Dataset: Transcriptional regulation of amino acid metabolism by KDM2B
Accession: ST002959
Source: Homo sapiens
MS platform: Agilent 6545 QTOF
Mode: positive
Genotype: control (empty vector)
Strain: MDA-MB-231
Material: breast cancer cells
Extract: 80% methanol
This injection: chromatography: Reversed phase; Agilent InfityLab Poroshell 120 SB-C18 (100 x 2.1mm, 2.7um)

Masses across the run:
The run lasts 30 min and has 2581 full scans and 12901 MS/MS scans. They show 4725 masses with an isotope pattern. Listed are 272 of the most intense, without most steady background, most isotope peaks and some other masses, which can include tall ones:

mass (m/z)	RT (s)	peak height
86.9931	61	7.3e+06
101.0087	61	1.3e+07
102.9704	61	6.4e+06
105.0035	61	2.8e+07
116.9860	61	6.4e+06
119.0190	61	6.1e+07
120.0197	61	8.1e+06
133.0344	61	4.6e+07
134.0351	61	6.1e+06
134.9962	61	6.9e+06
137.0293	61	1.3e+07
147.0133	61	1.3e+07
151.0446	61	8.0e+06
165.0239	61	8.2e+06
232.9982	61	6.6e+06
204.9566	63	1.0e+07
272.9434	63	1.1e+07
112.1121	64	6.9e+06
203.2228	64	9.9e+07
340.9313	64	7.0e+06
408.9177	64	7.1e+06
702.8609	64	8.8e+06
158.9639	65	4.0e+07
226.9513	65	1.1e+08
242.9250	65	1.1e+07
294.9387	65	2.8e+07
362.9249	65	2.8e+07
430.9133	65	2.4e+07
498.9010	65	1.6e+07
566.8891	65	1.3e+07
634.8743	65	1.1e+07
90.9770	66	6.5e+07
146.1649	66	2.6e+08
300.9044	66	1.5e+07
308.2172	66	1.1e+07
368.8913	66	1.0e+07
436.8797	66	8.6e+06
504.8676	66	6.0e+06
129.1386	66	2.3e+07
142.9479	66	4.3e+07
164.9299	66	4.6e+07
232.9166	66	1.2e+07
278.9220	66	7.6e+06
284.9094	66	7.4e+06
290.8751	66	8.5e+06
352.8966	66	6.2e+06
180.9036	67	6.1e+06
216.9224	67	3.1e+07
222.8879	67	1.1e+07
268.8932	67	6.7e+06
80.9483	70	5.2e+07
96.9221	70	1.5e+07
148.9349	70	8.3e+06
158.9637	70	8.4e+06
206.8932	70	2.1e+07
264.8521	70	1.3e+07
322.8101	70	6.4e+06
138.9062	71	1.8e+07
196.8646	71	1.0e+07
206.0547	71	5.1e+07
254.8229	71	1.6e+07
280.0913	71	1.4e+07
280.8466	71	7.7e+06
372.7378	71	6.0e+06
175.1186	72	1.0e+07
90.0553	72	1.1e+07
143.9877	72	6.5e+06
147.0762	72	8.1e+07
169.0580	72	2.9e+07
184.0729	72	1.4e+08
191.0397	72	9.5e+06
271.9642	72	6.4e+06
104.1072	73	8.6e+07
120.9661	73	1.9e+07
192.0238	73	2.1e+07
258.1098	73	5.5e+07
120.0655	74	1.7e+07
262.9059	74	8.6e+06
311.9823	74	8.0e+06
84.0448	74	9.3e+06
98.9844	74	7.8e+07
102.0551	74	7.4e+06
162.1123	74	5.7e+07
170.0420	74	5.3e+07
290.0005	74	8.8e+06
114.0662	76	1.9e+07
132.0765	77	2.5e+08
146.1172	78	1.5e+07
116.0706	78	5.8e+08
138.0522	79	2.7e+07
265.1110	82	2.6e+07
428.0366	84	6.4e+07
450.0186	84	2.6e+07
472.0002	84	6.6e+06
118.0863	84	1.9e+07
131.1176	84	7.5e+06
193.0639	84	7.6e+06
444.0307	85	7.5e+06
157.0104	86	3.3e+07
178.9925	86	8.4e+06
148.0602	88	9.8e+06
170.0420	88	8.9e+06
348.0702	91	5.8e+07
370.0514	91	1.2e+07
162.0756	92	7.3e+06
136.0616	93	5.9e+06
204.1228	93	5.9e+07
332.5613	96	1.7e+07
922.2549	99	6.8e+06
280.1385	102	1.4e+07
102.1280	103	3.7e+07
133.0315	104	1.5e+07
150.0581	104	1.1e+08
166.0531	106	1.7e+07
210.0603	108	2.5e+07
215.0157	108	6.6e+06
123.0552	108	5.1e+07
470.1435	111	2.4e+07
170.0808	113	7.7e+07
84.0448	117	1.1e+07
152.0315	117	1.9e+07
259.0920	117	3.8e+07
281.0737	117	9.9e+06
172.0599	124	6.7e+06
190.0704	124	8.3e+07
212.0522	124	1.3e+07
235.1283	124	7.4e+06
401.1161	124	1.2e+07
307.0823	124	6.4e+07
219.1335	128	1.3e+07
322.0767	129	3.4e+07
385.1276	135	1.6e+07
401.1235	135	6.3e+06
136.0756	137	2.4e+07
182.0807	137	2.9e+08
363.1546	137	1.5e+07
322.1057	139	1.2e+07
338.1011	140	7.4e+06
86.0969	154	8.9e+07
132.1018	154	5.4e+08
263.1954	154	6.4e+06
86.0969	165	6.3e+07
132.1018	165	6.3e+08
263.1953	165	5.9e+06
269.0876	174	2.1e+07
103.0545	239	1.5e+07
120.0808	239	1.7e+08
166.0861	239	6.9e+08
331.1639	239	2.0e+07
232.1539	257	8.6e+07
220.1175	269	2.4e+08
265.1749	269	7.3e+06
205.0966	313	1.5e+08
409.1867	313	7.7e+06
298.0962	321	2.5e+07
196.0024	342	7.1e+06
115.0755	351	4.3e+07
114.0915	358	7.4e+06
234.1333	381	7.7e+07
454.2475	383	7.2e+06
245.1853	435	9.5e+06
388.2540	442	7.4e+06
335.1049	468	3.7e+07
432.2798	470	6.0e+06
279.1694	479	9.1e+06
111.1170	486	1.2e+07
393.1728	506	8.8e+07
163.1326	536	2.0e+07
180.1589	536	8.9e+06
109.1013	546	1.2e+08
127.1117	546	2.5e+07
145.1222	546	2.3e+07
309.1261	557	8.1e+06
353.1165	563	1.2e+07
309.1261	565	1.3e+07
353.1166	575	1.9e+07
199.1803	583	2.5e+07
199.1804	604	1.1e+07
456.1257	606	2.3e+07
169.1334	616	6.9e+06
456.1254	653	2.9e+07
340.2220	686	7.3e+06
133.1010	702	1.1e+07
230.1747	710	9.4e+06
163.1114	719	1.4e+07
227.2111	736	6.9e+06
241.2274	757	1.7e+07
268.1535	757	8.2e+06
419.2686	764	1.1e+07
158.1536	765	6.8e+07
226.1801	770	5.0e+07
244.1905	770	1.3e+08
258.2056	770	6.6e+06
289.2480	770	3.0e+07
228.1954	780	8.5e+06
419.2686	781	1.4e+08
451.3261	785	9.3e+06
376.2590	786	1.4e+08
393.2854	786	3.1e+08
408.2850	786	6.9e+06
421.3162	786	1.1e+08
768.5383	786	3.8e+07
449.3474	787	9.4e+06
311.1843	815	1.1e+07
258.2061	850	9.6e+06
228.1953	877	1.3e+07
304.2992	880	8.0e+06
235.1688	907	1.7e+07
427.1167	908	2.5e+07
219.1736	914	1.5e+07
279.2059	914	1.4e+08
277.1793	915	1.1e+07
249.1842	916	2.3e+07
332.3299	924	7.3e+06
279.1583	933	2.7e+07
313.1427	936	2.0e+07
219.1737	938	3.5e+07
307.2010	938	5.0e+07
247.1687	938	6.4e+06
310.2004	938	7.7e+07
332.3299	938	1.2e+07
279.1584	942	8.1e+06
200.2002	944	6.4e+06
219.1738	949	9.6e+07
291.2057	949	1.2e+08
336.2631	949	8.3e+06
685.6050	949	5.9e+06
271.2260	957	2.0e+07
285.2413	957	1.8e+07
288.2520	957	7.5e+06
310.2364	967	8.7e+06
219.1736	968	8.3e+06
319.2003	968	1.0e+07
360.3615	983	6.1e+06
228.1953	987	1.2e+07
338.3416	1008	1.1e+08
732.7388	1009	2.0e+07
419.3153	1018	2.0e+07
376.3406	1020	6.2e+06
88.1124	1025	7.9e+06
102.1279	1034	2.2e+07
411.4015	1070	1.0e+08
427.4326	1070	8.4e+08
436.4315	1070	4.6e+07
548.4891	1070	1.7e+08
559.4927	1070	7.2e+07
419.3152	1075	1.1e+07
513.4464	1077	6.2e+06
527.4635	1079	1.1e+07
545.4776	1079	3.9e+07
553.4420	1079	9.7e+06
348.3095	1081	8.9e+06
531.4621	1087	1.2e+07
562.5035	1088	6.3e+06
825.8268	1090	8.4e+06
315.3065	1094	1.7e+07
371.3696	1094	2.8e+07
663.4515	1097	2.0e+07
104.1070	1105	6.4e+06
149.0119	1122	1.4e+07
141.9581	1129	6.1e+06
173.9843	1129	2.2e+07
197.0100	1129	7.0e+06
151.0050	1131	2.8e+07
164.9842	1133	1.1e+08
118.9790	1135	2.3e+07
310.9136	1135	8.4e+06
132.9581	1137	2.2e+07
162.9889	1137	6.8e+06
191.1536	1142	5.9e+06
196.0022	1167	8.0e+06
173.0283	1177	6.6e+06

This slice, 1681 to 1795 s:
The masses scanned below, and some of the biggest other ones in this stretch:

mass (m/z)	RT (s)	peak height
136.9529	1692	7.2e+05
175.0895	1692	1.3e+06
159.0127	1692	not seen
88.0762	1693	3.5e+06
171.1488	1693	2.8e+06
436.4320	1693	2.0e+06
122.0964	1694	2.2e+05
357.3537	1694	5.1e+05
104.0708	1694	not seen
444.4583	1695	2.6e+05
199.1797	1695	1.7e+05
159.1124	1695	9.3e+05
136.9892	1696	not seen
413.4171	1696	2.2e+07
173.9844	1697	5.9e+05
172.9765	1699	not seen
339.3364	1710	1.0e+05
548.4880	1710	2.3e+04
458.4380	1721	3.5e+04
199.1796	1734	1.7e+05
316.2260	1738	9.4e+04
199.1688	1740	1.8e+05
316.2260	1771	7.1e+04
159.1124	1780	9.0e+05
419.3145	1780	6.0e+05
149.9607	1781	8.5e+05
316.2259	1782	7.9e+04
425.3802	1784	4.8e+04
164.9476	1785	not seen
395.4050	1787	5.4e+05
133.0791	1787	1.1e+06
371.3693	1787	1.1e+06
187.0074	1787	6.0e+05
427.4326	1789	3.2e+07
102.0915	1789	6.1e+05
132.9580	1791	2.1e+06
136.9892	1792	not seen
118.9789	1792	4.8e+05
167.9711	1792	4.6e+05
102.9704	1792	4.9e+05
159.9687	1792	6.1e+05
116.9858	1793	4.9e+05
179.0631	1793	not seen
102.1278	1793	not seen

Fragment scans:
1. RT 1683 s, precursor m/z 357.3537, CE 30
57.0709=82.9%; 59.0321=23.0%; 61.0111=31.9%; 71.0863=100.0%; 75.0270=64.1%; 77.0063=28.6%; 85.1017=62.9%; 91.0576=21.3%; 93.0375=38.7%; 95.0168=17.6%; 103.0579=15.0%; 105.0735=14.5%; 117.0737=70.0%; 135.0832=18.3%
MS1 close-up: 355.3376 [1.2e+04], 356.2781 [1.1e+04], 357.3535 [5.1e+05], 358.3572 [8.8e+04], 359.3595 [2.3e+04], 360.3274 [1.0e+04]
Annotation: By mass alone: 85.1017 C6H13+, 71.0863 C5H11+. Formula: undetermined. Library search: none.

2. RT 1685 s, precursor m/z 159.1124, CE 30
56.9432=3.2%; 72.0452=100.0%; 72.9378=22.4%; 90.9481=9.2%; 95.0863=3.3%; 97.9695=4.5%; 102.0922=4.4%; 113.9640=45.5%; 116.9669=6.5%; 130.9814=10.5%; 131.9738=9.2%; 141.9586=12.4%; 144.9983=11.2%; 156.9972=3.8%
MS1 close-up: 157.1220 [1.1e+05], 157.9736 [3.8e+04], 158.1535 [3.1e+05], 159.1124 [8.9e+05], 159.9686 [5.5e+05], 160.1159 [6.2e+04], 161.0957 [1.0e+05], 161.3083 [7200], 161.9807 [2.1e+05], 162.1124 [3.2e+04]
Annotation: Ion C7H15N2O2+, likely [M+H]+ of C7H14N2O2; structure open.

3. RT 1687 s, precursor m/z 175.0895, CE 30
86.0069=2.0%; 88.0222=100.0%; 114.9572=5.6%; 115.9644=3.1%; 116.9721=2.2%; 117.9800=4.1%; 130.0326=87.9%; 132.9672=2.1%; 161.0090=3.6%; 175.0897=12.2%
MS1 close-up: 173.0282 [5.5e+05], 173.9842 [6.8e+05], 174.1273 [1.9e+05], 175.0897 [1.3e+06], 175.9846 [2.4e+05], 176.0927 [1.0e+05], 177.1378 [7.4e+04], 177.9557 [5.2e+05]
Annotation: Neutral losses: C2H7N to 130.0326. Assigned product ions: 130.0326 C5H8NOS+, 88.0222 C3H6NS+. Ion C7H15N2OS+, likely [M+H]+ of C7H14N2OS; structure open. (p = 0.89).
Chance of each structure for C7H14N2OS [M+H]+: N,N-dimethylmorpholine-4-carbothioamide, CN(C)C(=S)N1CCOCC1 (0.36); something else (0.64)

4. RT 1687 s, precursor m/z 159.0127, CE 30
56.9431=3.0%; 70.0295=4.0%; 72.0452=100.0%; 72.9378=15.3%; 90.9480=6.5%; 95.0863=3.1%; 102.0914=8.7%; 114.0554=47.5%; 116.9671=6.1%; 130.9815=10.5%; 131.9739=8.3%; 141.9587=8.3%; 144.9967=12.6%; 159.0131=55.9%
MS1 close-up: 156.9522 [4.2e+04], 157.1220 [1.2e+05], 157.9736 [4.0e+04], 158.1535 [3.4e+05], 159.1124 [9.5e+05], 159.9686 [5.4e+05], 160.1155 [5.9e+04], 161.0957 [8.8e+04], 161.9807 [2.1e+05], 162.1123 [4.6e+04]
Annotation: Likely inorganic or metal-containing ion. A better scan would help confirm this. (p = 0.78)

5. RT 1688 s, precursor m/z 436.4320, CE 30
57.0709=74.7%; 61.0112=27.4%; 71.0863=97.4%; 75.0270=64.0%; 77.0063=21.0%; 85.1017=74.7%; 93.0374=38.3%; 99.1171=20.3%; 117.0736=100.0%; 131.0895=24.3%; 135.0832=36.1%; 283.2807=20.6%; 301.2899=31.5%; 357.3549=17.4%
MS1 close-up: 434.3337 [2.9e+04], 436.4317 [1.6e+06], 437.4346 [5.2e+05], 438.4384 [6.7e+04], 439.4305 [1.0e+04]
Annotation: By mass alone: 99.1171 C7H15+, 85.1017 C6H13+, 71.0863 C5H11+. Formula: undetermined. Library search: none.

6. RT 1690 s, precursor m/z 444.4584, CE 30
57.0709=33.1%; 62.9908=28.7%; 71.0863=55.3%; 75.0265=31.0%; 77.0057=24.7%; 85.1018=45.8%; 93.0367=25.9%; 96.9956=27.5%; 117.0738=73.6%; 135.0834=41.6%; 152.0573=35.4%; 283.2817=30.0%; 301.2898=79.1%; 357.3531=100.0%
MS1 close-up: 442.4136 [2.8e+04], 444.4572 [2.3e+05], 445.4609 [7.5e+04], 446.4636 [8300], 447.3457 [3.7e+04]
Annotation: By mass alone: 85.1018 C6H13+, 71.0863 C5H11+. Formula: undetermined. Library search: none.

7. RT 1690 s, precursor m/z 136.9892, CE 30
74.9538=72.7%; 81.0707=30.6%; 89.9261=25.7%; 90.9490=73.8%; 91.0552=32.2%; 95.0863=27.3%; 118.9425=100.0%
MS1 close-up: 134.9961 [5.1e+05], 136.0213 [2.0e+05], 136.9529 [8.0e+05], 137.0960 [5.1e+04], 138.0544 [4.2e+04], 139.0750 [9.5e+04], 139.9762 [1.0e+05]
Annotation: Likely inorganic or metal-containing ion. (p = 0.80)

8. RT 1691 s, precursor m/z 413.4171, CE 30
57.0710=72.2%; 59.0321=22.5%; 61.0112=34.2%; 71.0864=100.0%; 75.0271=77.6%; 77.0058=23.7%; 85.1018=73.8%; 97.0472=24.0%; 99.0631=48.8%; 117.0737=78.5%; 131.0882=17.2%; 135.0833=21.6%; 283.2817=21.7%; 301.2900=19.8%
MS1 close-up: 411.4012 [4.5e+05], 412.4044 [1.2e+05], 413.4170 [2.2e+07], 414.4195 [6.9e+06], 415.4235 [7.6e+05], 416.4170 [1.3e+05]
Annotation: By mass alone: 85.1018 C6H13+, 71.0864 C5H11+. Formula: undetermined. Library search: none.

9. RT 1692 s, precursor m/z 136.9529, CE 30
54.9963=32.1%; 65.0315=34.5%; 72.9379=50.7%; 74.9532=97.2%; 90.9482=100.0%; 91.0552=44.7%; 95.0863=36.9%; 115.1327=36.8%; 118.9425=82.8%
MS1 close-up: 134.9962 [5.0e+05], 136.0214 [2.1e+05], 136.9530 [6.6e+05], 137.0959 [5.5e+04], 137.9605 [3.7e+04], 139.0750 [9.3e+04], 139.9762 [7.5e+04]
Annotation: Likely inorganic or metal-containing ion. (p = 0.80)

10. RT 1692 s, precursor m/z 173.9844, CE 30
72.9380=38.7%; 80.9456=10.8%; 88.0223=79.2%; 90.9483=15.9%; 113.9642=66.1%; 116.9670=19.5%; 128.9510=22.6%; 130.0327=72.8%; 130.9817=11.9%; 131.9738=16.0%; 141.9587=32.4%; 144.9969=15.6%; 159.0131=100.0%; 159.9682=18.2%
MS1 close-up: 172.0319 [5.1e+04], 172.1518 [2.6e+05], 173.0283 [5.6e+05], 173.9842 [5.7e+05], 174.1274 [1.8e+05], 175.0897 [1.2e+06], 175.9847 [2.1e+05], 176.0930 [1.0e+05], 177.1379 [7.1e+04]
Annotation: Likely inorganic or metal-containing ion. (p = 0.80)

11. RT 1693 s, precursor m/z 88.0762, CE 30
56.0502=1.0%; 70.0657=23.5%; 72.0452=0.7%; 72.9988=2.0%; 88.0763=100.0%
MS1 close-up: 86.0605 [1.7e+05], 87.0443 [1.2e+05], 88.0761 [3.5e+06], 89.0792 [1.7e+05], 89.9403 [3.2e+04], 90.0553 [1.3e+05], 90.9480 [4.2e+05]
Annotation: Neutral losses: H2O to 70.0657. Fragments: 70.0657 C4H8N+, 56.0502 C3H6N+. The ion is C4H10NO+. (p = 0.92).
Chance of each structure: Diethanolamine, OCCNCCO as [M+H-H2O]+ (0.28); 1,2-dimethylaziridin-2-ol, CN1CC1(C)O as [M+H]+ (0.05); 2-(1-Aziridinyl)ethanol, OCCN1CC1 as [M+H]+ (0.04); something else (0.63)

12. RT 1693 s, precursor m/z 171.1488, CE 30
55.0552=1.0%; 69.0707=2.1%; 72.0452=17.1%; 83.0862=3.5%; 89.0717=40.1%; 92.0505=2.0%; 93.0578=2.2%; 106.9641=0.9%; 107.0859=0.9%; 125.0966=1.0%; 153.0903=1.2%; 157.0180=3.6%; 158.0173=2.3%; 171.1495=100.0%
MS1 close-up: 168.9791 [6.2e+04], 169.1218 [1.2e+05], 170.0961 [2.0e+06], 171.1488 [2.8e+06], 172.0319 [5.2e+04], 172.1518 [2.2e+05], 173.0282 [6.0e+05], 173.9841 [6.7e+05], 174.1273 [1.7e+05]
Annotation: Tentatively 3-Cyclohexyl-1,1-dimethylurea, CN(C)C(=O)NC1CCCCC1 (C9H18N2O, [M+H]+). (p = 0.64).
Chance of each structure for C9H18N2O [M+H]+: 3-Cyclohexyl-1,1-dimethylurea, CN(C)C(=O)NC1CCCCC1 (0.64); something else (0.36)

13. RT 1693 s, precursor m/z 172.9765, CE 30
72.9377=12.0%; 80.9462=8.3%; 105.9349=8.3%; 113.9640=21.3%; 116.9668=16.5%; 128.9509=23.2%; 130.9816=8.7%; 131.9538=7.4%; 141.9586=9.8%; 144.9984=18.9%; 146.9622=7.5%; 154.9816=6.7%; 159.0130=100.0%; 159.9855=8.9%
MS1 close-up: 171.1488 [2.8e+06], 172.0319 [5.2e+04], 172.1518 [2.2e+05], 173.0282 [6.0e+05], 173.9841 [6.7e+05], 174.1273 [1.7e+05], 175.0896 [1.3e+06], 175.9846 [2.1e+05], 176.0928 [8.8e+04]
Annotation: Likely inorganic or metal-containing ion. (p = 0.80)

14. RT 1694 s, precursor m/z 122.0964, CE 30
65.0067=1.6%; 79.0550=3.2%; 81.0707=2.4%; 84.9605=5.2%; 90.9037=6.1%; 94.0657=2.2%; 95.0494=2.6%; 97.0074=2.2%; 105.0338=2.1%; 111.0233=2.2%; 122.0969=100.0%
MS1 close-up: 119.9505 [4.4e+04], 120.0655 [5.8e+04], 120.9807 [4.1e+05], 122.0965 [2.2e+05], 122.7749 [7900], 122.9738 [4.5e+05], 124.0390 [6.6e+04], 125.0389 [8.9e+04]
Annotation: Neutral losses: C2H4 to 94.0657. The ion is C8H12N+. A better scan would help confirm this.

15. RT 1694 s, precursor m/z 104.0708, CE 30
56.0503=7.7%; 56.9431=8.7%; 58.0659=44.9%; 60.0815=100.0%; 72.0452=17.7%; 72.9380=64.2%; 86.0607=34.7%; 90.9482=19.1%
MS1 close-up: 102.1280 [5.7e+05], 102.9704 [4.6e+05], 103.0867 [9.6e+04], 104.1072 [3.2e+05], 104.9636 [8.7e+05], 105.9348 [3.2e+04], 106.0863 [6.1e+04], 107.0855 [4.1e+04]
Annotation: Neutral losses: H2O to 86.0607, CH4O to 72.0452, CO2 to 60.0815, CH2O2 to 58.0659. Ion C4H10NO2+, likely [M+H]+ of C4H9NO2; structure open. (p = 0.75)

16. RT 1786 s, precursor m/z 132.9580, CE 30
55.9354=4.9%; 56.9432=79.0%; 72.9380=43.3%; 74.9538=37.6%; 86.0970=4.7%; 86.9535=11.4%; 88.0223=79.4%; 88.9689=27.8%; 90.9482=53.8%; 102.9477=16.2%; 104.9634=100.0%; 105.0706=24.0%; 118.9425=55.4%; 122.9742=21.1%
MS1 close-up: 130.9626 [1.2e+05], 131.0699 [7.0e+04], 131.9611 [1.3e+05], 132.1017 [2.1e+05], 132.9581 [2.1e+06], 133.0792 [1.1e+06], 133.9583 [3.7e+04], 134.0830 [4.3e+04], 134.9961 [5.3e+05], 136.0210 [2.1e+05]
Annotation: Likely inorganic or metal-containing ion. (p = 0.80)

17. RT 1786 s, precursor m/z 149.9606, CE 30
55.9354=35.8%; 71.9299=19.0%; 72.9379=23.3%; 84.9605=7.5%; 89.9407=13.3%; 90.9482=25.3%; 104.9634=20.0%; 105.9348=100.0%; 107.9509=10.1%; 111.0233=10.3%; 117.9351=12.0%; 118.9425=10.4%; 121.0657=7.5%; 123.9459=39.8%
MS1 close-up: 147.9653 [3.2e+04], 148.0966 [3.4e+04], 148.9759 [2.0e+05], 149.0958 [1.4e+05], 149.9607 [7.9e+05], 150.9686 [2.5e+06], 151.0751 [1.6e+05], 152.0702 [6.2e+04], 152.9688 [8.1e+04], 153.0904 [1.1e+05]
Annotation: Likely inorganic or metal-containing ion. (p = 0.80)

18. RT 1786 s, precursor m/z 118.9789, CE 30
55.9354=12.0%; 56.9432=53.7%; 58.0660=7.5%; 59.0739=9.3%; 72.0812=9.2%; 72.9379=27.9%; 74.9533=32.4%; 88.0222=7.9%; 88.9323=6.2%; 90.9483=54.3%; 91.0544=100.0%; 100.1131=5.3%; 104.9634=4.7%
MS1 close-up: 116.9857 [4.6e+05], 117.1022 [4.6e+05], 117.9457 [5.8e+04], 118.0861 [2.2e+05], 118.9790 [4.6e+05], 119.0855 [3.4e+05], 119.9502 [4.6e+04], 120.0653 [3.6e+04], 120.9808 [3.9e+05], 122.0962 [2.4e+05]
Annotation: Likely inorganic or metal-containing ion. (p = 0.80)

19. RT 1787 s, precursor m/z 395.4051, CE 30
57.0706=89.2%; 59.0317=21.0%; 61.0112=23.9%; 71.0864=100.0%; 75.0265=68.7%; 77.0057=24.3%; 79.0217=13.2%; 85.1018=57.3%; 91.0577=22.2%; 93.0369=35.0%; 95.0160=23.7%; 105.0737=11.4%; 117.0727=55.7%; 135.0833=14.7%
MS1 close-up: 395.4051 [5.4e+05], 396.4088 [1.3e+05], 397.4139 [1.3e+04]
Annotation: By mass alone: 85.1018 C6H13+, 71.0864 C5H11+, 57.0706 C4H9+. Formula: undetermined. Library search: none.

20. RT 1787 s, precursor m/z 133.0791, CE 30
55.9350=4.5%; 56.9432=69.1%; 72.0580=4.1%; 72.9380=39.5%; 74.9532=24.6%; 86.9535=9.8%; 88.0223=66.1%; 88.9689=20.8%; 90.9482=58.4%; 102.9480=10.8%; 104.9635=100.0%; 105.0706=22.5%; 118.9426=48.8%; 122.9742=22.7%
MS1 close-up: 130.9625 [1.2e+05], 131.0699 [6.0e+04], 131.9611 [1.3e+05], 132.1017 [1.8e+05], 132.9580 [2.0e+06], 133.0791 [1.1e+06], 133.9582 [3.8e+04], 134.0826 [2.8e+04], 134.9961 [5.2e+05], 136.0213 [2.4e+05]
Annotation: Neutral losses: C2H7N to 88.0223. Best ion formula, uncertain: C5H13N2S+. Much of the strong signal is not assigned to this ion. The spectrum may be mixed.

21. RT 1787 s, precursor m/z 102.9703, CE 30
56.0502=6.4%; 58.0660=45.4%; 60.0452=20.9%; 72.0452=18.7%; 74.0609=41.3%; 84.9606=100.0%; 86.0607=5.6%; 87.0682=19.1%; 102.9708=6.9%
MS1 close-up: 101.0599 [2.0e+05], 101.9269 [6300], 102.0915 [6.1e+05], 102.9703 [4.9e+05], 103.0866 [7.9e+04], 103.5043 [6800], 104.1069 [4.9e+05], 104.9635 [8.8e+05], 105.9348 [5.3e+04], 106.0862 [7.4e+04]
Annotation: Neutral losses: H2O to 84.9606. Formula: undetermined. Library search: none.

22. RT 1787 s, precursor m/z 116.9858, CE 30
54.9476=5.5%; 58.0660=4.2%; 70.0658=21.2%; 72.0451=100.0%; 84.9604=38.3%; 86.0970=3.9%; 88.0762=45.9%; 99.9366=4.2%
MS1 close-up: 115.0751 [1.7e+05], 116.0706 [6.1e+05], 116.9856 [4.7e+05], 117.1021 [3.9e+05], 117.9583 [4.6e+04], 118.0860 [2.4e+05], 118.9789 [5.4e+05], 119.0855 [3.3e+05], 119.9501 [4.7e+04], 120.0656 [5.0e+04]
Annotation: Neutral losses: CH4O to 84.9604. Formula: undetermined. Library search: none.

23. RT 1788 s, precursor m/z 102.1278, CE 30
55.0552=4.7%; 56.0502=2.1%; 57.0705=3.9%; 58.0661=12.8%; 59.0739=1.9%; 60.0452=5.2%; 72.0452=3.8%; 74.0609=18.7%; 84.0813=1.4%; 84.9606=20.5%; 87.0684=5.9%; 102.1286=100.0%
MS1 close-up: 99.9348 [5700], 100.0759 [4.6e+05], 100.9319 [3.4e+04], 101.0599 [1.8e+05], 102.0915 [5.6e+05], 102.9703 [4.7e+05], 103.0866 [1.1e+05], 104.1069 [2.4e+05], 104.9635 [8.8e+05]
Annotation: Neutral losses: C2H7N to 57.0705. The ion is C6H16N+. A better scan would help confirm this.

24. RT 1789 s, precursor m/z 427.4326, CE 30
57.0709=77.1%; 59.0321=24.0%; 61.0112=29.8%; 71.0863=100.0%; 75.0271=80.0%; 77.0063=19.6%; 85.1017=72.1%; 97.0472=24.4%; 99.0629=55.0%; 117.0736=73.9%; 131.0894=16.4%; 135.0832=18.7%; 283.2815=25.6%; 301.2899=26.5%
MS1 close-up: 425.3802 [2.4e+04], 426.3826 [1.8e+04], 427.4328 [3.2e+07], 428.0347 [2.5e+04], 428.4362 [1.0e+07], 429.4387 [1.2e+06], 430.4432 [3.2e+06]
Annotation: By mass alone: 85.1017 C6H13+, 71.0863 C5H11+. Formula: undetermined. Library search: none.

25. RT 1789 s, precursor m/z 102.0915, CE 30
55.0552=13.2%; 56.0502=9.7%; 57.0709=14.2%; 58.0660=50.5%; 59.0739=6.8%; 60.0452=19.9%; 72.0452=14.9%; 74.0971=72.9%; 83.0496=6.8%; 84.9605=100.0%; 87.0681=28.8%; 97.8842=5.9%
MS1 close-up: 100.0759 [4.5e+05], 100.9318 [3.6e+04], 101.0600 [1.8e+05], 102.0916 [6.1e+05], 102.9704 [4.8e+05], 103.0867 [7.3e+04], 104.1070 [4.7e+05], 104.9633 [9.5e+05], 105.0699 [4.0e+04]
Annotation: Neutral losses: CO to 74.0971, C3H6 to 60.0452, CH3NO to 57.0709. Best ion formula, uncertain: C5H12NO+. (p = 0.84)

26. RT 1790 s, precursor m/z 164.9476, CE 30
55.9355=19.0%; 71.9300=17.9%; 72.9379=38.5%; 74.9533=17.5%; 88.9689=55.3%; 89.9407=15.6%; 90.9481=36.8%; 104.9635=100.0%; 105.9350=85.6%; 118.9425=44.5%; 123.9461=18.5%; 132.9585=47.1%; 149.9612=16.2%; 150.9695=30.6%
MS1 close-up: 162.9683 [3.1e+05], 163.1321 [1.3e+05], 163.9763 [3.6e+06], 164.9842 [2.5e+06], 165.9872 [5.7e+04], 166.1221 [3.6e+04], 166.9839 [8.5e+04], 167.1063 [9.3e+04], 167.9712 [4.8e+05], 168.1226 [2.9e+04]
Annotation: Probably not a sample metabolite as such: iron adduct ion, FeC2H5O5+. (p = 0.97)

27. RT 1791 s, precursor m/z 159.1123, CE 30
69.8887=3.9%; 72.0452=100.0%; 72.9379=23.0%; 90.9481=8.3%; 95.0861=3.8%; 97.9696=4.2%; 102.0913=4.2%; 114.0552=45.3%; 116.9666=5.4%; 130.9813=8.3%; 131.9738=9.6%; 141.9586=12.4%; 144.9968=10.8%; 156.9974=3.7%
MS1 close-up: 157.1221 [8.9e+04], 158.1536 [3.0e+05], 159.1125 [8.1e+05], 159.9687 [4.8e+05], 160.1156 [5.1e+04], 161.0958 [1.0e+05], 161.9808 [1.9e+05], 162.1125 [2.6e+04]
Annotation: Neutral losses: C2H7N to 114.0552. Assigned product ions: 114.0552 C5H8NO2+, 102.0913 C5H12NO+, 72.0452 C3H6NO+. [M+H]+ of C7H14N2O2; a weak lead is N,N-dimethylmorpholine-4-carboxamide, CN(C)C(=O)N1CCOCC1 or something close to it. (p = 0.51).
Chance of each structure for C7H14N2O2 [M+H]+: N,N-dimethylmorpholine-4-carboxamide, CN(C)C(=O)N1CCOCC1 (0.47); something else (0.53)

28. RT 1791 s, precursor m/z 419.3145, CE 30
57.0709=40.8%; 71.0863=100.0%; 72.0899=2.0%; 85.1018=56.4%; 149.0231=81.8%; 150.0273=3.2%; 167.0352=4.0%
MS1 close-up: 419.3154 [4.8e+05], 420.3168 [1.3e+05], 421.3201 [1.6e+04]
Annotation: By mass alone: 85.1018 C6H13+, 71.0863 C5H11+. Formula: undetermined. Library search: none.

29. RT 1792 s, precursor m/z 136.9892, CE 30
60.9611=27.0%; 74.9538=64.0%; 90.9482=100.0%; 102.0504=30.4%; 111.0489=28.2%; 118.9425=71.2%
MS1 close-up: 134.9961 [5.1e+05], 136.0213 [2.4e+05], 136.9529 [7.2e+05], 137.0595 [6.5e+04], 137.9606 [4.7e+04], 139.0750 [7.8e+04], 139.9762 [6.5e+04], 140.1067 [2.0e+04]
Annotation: Probably not a sample metabolite as such: iron adduct ion, FeC2H9O3+. (p = 0.96)

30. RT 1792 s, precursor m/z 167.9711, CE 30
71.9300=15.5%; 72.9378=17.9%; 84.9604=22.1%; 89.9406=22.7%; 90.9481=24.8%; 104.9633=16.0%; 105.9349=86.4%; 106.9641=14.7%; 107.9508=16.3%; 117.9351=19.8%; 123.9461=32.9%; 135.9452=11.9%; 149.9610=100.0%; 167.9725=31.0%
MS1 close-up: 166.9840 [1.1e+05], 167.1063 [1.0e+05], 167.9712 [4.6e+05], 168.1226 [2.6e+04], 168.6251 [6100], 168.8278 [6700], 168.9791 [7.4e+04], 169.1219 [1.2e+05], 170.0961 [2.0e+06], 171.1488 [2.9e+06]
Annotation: Likely inorganic or metal-containing ion. (p = 0.80)

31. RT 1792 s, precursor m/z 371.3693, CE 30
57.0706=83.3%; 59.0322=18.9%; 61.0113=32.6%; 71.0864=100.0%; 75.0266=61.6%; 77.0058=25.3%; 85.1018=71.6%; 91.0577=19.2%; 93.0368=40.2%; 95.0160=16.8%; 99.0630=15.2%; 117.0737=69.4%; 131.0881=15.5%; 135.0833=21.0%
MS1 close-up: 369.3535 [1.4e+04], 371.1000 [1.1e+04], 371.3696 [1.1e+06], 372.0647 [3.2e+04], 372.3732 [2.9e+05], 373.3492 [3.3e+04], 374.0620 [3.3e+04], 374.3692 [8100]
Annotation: By mass alone: 85.1018 C6H13+, 71.0864 C5H11+, 57.0706 C4H9+. Formula: undetermined. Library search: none.

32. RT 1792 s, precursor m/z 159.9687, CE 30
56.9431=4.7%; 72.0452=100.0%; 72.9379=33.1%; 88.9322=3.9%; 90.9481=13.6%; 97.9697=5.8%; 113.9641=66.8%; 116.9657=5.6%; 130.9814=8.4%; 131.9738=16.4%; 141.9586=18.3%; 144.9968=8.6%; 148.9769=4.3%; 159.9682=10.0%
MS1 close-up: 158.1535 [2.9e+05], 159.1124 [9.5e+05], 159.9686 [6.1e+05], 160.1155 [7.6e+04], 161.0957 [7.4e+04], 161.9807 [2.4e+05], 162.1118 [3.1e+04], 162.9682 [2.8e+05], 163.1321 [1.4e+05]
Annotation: Likely inorganic or metal-containing ion. A better scan would help confirm this. (p = 0.78)

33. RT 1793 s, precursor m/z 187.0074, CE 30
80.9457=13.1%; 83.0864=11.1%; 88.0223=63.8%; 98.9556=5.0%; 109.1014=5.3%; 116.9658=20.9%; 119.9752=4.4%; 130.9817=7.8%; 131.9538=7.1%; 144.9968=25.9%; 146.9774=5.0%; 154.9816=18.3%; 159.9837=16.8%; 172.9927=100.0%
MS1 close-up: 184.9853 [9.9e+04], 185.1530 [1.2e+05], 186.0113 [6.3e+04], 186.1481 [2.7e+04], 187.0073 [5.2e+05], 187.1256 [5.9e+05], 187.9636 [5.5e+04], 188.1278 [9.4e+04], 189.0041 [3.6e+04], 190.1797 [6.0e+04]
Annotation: Formula: undetermined. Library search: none. The spectrum may be mixed.

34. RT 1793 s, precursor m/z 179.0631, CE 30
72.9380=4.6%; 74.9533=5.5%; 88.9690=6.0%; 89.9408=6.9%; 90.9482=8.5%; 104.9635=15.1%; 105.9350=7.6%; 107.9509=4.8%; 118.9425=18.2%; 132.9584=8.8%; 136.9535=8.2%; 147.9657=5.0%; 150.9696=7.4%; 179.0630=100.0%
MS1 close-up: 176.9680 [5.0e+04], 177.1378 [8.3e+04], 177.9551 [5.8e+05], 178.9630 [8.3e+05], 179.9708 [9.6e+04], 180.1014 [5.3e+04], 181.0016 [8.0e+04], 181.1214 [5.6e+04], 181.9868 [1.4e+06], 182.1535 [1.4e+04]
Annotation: Likely inorganic or metal-containing ion. (p = 0.80)

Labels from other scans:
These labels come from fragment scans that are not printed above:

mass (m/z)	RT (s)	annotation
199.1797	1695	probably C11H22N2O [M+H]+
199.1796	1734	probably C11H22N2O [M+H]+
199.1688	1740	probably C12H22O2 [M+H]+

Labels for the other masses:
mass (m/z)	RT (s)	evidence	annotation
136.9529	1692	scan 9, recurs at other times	probably an inorganic or metal-containing ion (perhaps background, or a peak's tail)
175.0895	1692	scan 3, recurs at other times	probably C7H14N2OS [M+H]+ (perhaps background, or a peak's tail)
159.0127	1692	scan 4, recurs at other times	probably an inorganic or metal-containing ion (not in the survey scan, so doubtful) (perhaps background, or a peak's tail)
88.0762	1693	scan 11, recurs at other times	C4H10NO+ (perhaps background, or a peak's tail)
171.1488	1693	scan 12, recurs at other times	tentatively 3-Cyclohexyl-1,1-dimethylurea, C9H18N2O [M+H]+ (perhaps background, or a peak's tail)
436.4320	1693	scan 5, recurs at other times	no label (perhaps background, or a peak's tail)
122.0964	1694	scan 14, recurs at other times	probably C8H12N+ (perhaps background, or a peak's tail)
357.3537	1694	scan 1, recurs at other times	no label (perhaps background, or a peak's tail)
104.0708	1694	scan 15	probably C4H9NO2 [M+H]+ (not in the survey scan, so doubtful)
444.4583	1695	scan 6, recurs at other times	no label (perhaps background, or a peak's tail)
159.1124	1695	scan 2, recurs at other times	probably C7H14N2O2 [M+H]+ (perhaps background, or a peak's tail)
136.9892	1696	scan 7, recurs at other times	probably an inorganic or metal-containing ion (not in the survey scan, so doubtful) (perhaps background, or a peak's tail)
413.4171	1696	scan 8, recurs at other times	no label (perhaps background, or a peak's tail)
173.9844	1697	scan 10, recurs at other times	probably an inorganic or metal-containing ion (perhaps background, or a peak's tail)
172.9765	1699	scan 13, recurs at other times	probably an inorganic or metal-containing ion (not in the survey scan, so doubtful) (perhaps background, or a peak's tail)
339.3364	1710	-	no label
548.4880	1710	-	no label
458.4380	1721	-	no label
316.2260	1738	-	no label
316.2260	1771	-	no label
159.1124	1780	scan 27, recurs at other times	tentatively N,N-dimethylmorpholine-4-carboxamide or an isomer, C7H14N2O2 [M+H]+ (perhaps background, or a peak's tail)
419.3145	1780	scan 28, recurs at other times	no label (perhaps background, or a peak's tail)
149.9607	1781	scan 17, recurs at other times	probably an inorganic or metal-containing ion (perhaps background, or a peak's tail)
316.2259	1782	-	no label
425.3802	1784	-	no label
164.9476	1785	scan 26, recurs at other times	probably an iron adduct ion (not in the survey scan, so doubtful) (perhaps background, or a peak's tail)
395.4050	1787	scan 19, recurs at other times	no label (perhaps background, or a peak's tail)
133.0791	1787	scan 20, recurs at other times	tentatively C5H13N2S+ (the spectrum may be mixed) (perhaps background, or a peak's tail)
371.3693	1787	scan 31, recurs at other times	no label (perhaps background, or a peak's tail)
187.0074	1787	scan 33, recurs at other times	no label (perhaps background, or a peak's tail)
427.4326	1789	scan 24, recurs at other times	no label (perhaps background, or a peak's tail)
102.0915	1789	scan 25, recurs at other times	tentatively C5H12NO+ (perhaps background, or a peak's tail)
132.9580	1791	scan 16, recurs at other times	probably an inorganic or metal-containing ion (perhaps background, or a peak's tail)
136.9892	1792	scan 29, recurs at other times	probably an iron adduct ion (not in the survey scan, so doubtful) (perhaps background, or a peak's tail)
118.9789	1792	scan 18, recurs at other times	probably an inorganic or metal-containing ion (perhaps background, or a peak's tail)
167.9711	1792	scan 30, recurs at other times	probably an inorganic or metal-containing ion (perhaps background, or a peak's tail)
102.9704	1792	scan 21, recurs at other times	no label (perhaps background, or a peak's tail)
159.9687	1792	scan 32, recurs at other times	probably an inorganic or metal-containing ion (perhaps background, or a peak's tail)
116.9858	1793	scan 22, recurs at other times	no label (perhaps background, or a peak's tail)
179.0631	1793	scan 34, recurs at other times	probably an inorganic or metal-containing ion (not in the survey scan, so doubtful) (perhaps background, or a peak's tail)
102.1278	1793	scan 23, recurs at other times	probably C6H16N+ (not in the survey scan, so doubtful) (perhaps background, or a peak's tail)